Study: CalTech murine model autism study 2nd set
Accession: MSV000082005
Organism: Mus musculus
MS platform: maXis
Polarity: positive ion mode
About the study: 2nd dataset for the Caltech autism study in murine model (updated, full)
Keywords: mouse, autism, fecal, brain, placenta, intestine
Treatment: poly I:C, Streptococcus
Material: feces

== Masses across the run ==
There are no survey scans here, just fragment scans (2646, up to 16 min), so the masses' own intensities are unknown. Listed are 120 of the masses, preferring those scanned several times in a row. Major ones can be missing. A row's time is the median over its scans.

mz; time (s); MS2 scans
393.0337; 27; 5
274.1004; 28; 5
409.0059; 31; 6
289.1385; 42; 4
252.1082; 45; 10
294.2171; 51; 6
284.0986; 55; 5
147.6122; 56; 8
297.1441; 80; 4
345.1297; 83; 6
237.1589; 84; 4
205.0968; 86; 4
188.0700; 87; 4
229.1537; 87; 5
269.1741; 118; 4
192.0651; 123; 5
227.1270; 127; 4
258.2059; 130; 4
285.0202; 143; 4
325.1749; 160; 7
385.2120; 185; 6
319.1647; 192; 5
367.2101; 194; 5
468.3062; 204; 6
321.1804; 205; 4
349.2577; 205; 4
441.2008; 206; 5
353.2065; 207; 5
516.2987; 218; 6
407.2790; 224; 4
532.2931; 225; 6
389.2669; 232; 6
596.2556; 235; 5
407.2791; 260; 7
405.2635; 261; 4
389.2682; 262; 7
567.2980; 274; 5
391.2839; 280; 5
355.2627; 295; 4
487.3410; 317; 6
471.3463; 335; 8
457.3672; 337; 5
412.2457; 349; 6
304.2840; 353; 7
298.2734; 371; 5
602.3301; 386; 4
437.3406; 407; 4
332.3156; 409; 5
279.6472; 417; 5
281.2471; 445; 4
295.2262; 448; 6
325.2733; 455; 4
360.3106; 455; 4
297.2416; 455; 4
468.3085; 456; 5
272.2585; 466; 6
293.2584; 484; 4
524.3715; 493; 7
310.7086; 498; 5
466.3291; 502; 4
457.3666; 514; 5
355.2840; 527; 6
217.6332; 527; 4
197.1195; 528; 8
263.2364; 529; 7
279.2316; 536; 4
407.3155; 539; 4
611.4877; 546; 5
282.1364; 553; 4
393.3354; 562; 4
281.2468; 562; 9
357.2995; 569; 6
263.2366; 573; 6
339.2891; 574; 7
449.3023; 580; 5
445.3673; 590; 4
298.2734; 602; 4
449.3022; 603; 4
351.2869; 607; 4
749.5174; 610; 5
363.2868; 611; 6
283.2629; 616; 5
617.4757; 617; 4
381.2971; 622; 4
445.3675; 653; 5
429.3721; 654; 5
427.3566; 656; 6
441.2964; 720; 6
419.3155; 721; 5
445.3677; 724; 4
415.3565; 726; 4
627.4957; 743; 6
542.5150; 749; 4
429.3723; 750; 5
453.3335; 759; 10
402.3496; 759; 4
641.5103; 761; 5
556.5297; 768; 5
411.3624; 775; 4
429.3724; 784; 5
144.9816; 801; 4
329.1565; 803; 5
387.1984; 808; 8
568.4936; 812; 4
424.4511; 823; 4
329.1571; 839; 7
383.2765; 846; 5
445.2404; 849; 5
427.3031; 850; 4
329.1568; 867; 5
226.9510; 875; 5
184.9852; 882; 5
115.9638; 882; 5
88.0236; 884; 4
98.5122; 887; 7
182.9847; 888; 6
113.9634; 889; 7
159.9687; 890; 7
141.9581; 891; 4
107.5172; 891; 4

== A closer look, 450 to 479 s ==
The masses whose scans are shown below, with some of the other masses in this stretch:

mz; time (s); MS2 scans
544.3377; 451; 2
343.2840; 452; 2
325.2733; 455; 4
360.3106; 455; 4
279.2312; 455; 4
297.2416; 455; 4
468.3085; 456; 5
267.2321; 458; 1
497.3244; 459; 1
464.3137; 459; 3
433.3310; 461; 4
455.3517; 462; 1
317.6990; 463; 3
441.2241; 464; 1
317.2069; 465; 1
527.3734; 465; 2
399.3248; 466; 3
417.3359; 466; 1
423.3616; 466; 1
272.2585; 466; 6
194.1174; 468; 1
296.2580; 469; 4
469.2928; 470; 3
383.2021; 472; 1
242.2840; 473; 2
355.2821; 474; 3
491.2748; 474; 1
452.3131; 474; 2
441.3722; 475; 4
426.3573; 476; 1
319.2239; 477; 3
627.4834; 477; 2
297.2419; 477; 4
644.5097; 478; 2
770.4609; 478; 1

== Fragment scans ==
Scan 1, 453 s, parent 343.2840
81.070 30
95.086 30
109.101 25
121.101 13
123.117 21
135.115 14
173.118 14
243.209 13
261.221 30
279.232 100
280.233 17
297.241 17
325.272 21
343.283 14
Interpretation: The ion is C20H39O4+. Confidence 1.00. Likely class: Fatty Acyls.

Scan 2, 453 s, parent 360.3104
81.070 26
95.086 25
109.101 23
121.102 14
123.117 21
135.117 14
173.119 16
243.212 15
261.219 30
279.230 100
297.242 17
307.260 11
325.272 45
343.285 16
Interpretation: Ion C20H42NO4+, likely [M+NH4]+ of C20H38O4; structure open. Confidence 0.92. Likely class: Fatty Acyls.

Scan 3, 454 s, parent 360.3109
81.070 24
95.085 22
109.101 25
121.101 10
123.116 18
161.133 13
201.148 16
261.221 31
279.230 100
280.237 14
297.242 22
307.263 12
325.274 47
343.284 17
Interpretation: Ion C20H42NO4+, likely [M+NH4]+ of C20H38O4; structure open. Confidence 0.92. Likely class: Fatty Acyls.

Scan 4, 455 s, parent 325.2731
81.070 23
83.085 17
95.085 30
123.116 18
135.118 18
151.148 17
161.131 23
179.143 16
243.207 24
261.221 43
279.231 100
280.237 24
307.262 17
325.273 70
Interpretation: Appears at about the same time as scan 2, and the two masses fit one molecule, C20H38O4, as [M+NH4]+ there and [M+H-H2O]+ here. The ion is then C20H37O3+.

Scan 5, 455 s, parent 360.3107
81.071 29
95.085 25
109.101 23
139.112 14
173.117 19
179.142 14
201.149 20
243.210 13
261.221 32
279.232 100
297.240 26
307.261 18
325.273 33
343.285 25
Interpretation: Ion C20H42NO4+, likely [M+NH4]+ of C20H38O4; structure open. Confidence 0.92. Likely class: Fatty Acyls.

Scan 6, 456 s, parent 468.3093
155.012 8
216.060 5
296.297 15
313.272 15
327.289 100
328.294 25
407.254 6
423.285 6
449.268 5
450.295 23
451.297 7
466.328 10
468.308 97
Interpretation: LPE 17:0, C22H46NO7P, [M+H]+; lysophosphatidylethanolamine by its class-specific fragments. Branching and the place of the chain on the backbone are not determined.

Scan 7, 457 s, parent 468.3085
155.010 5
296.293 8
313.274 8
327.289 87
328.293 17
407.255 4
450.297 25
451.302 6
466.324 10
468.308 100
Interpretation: lysophosphatidylethanolamine; LPE 17:0; C22H46NO7P; [M+H]+. Branching and the place of the chain on the backbone are not determined.

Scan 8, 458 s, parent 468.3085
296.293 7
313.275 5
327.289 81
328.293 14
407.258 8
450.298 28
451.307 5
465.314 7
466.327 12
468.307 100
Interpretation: Level 3: LPE 17:0 | C22H46NO7P | [M+H]+.

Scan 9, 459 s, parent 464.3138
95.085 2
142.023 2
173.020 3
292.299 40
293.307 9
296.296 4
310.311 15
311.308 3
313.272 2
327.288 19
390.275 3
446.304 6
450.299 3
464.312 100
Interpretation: [M+H]+ of C23H46NO6P. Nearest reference: LPE O-18:2; the fit is partial. Belongs to ether lysophosphatidylethanolamine.

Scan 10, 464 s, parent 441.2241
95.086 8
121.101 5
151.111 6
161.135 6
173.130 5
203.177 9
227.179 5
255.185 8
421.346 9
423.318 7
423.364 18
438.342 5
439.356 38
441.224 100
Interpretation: Tentative composition C24H34NaO6+.

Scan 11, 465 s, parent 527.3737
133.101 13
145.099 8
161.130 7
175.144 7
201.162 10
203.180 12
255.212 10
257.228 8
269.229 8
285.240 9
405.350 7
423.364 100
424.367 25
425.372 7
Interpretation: Tentative composition C33H51O5+.

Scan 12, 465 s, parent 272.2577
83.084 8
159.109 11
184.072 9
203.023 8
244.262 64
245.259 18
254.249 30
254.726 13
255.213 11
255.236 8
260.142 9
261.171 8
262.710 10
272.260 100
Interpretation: The ion is C16H34NO2+.

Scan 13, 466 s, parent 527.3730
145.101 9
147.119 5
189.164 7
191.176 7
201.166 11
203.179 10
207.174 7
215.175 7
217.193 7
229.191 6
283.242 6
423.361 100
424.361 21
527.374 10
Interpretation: Ion C33H51O5+, likely [M+H]+ of C33H50O5; structure open. Confidence 0.74.
Chance of each structure for C33H50O5 [M+H]+:
  0.37 CC1(C)CCC2(COC(=O)CC(=O)O)CCC3(C)C(=CCC4C5(C)CCC(=O)C(C)(C)C5CCC43C)C2C1
  0.63 something else

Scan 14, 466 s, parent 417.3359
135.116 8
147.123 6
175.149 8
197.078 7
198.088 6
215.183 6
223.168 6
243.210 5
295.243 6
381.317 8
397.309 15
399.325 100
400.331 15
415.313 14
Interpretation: Ion C27H45O3+, likely [M+H]+ of C27H44O3; structure open. Confidence 0.82. Likely class: Steroids and steroid derivatives.

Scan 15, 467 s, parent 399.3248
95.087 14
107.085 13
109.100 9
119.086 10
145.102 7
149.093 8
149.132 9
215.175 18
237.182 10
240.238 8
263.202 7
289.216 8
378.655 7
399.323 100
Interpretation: Fragments with one fitting formula: 149.132 C11H17+, 145.102 C11H13+, 119.086 C9H11+, 107.085 C8H11+.

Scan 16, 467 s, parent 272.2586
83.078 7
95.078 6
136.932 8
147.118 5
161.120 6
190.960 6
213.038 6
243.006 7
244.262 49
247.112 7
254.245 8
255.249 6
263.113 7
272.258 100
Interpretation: Tentative composition C16H34NO2+.

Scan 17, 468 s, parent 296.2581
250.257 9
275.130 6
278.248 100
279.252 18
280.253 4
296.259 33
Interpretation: The ion is C18H34NO2+. A better scan would help confirm this. Confidence 0.98.

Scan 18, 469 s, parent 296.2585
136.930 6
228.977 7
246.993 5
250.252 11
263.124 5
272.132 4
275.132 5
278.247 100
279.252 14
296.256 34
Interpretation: Tentative composition C18H34NO2+. Confidence 0.53.

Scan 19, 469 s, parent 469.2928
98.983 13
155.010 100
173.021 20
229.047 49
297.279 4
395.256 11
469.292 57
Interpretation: [M+H]+ of LPG O-16:1, C22H45O8P. Confidence 0.92.

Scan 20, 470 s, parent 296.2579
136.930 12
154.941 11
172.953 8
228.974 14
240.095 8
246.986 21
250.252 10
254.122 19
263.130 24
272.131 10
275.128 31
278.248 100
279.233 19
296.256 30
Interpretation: The ion is C18H34NO2+.

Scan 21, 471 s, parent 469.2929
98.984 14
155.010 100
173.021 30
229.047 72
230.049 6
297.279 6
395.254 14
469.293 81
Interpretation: [M+H]+ of LPG O-16:1, C22H45O8P. Confidence 0.94.

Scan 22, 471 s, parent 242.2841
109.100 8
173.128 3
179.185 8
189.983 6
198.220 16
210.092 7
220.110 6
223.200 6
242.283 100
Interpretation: Tentative composition C16H36N+.

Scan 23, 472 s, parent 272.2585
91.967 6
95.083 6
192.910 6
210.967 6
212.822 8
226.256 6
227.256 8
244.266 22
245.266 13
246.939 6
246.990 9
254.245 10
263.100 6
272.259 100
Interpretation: Tentative composition C16H34NO2+.

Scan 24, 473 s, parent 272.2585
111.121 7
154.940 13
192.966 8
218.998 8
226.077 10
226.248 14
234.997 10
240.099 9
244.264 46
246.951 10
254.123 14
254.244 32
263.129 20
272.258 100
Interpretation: The ion is C16H34NO2+.

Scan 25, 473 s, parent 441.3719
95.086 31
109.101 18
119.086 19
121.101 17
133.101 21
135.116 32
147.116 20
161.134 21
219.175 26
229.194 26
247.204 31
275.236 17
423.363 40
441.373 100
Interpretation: The ion is C30H49O2+. Confidence 1.00. Likely class: Prenol lipids.

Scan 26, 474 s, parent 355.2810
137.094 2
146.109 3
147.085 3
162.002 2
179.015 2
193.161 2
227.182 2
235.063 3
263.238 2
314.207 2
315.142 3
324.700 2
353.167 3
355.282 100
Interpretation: Tentative composition C19H40NaO4+. This ion alone may not settle the call.

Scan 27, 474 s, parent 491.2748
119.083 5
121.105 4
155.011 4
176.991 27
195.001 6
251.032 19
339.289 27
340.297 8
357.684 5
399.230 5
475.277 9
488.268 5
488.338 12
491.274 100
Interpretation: Elutes with scan 19, and the two masses fit one molecule, C22H45O8P, as [M+H]+ there and [M+Na]+ here. That would make the ion C22H45NaO8P+.

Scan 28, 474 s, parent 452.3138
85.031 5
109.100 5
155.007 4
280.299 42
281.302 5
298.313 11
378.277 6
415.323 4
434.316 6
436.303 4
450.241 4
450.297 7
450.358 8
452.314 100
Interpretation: Tentative composition C22H47NO6P+.

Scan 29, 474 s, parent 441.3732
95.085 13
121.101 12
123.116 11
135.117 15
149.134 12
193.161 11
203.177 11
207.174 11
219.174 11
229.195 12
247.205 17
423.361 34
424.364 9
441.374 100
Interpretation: The ion is C30H49O2+. Confidence 1.00. Likely class: Prenol lipids.

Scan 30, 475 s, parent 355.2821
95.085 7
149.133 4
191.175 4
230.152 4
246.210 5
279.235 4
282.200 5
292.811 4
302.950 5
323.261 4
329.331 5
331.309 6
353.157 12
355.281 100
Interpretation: Fragments with one fitting formula: 149.133 C11H17+, 95.085 C7H11+.

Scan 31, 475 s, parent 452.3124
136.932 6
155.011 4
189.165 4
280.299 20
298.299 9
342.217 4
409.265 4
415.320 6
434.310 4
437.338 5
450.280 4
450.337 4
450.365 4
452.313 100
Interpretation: Tentative composition C22H47NO6P+. A better scan would help confirm this.

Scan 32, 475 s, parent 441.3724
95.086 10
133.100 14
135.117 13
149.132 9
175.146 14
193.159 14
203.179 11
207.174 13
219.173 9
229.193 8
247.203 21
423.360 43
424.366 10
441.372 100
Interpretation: The ion is C30H49O2+. A better scan would help confirm this. Confidence 0.93.
Chance of each structure:
  0.05 Soyaspongenol C, CC1(C)C=CC2(C)CCC3(C)C(=CCC4C5(C)CCC(O)C(C)(CO)C5CCC43C)C2C1 as [M+H]+
  0.05 soyasapogenol B, CC1(C)CC(O)C2(C)CCC3(C)C(=CCC4C5(C)CCC(O)C(C)(CO)C5CCC43C)C2C1 as [M+H-H2O]+
  0.90 something else

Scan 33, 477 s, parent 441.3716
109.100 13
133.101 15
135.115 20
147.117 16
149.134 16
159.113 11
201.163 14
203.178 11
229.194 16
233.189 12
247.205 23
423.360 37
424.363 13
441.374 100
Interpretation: The ion is C30H49O2+. Confidence 1.00. Likely class: Prenol lipids.

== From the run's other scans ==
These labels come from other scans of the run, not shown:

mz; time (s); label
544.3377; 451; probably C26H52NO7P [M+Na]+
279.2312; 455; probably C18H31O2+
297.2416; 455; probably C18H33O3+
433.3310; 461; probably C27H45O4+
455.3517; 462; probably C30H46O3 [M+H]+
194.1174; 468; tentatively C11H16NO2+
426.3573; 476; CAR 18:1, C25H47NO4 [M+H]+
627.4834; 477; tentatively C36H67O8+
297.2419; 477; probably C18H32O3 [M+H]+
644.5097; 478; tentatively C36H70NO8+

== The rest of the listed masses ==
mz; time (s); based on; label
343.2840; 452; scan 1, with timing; probably [M+H]+ of the molecule that gives 360.3106 (C20H38O4)
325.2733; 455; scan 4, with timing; probably [M+H-H2O]+ of the molecule that gives 360.3106 (C20H38O4)
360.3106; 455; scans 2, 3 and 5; probably C20H38O4 [M+NH4]+
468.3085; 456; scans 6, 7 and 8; LPE 17:0, C22H46NO7P [M+H]+
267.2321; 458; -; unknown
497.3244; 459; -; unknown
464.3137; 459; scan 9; tentatively LPE O-18:2 or an isomer, C23H46NO6P [M+H]+
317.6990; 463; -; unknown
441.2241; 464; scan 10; tentatively C24H34NaO6+
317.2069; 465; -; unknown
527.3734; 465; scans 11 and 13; probably C33H50O5 [M+H]+
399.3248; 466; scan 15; unknown
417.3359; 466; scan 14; probably C27H44O3 [M+H]+
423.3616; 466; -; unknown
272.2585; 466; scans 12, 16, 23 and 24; probably C16H34NO2+
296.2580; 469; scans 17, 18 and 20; probably C18H34NO2+
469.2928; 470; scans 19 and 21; LPG O-16:1, C22H45O8P [M+H]+
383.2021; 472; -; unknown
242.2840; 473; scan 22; tentatively C16H36N+
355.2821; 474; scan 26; tentatively C19H40NaO4+
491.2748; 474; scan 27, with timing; probably [M+Na]+ of the molecule that gives 469.2928 (LPG O-16:1)
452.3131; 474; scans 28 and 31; tentatively C22H47NO6P+
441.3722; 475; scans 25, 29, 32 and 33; C30H49O2+
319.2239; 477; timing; probably [M+Na]+ of the molecule that gives 297.2419 (C18H32O3)
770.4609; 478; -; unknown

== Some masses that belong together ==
- At 455 s, 3 masses probably come from one molecule, C20H38O4: 360.3106 [M+NH4]+, 343.2840 [M+H]+ and 325.2733 [M+H-H2O]+.
- At 470 s, 2 masses probably come from one molecule, LPG O-16:1 (C22H45O8P): 469.2928 [M+H]+ and 491.2748 [M+Na]+.
- At 477 s, 2 masses probably come from one molecule, C18H32O3: 297.2419 [M+H]+ and 319.2239 [M+Na]+.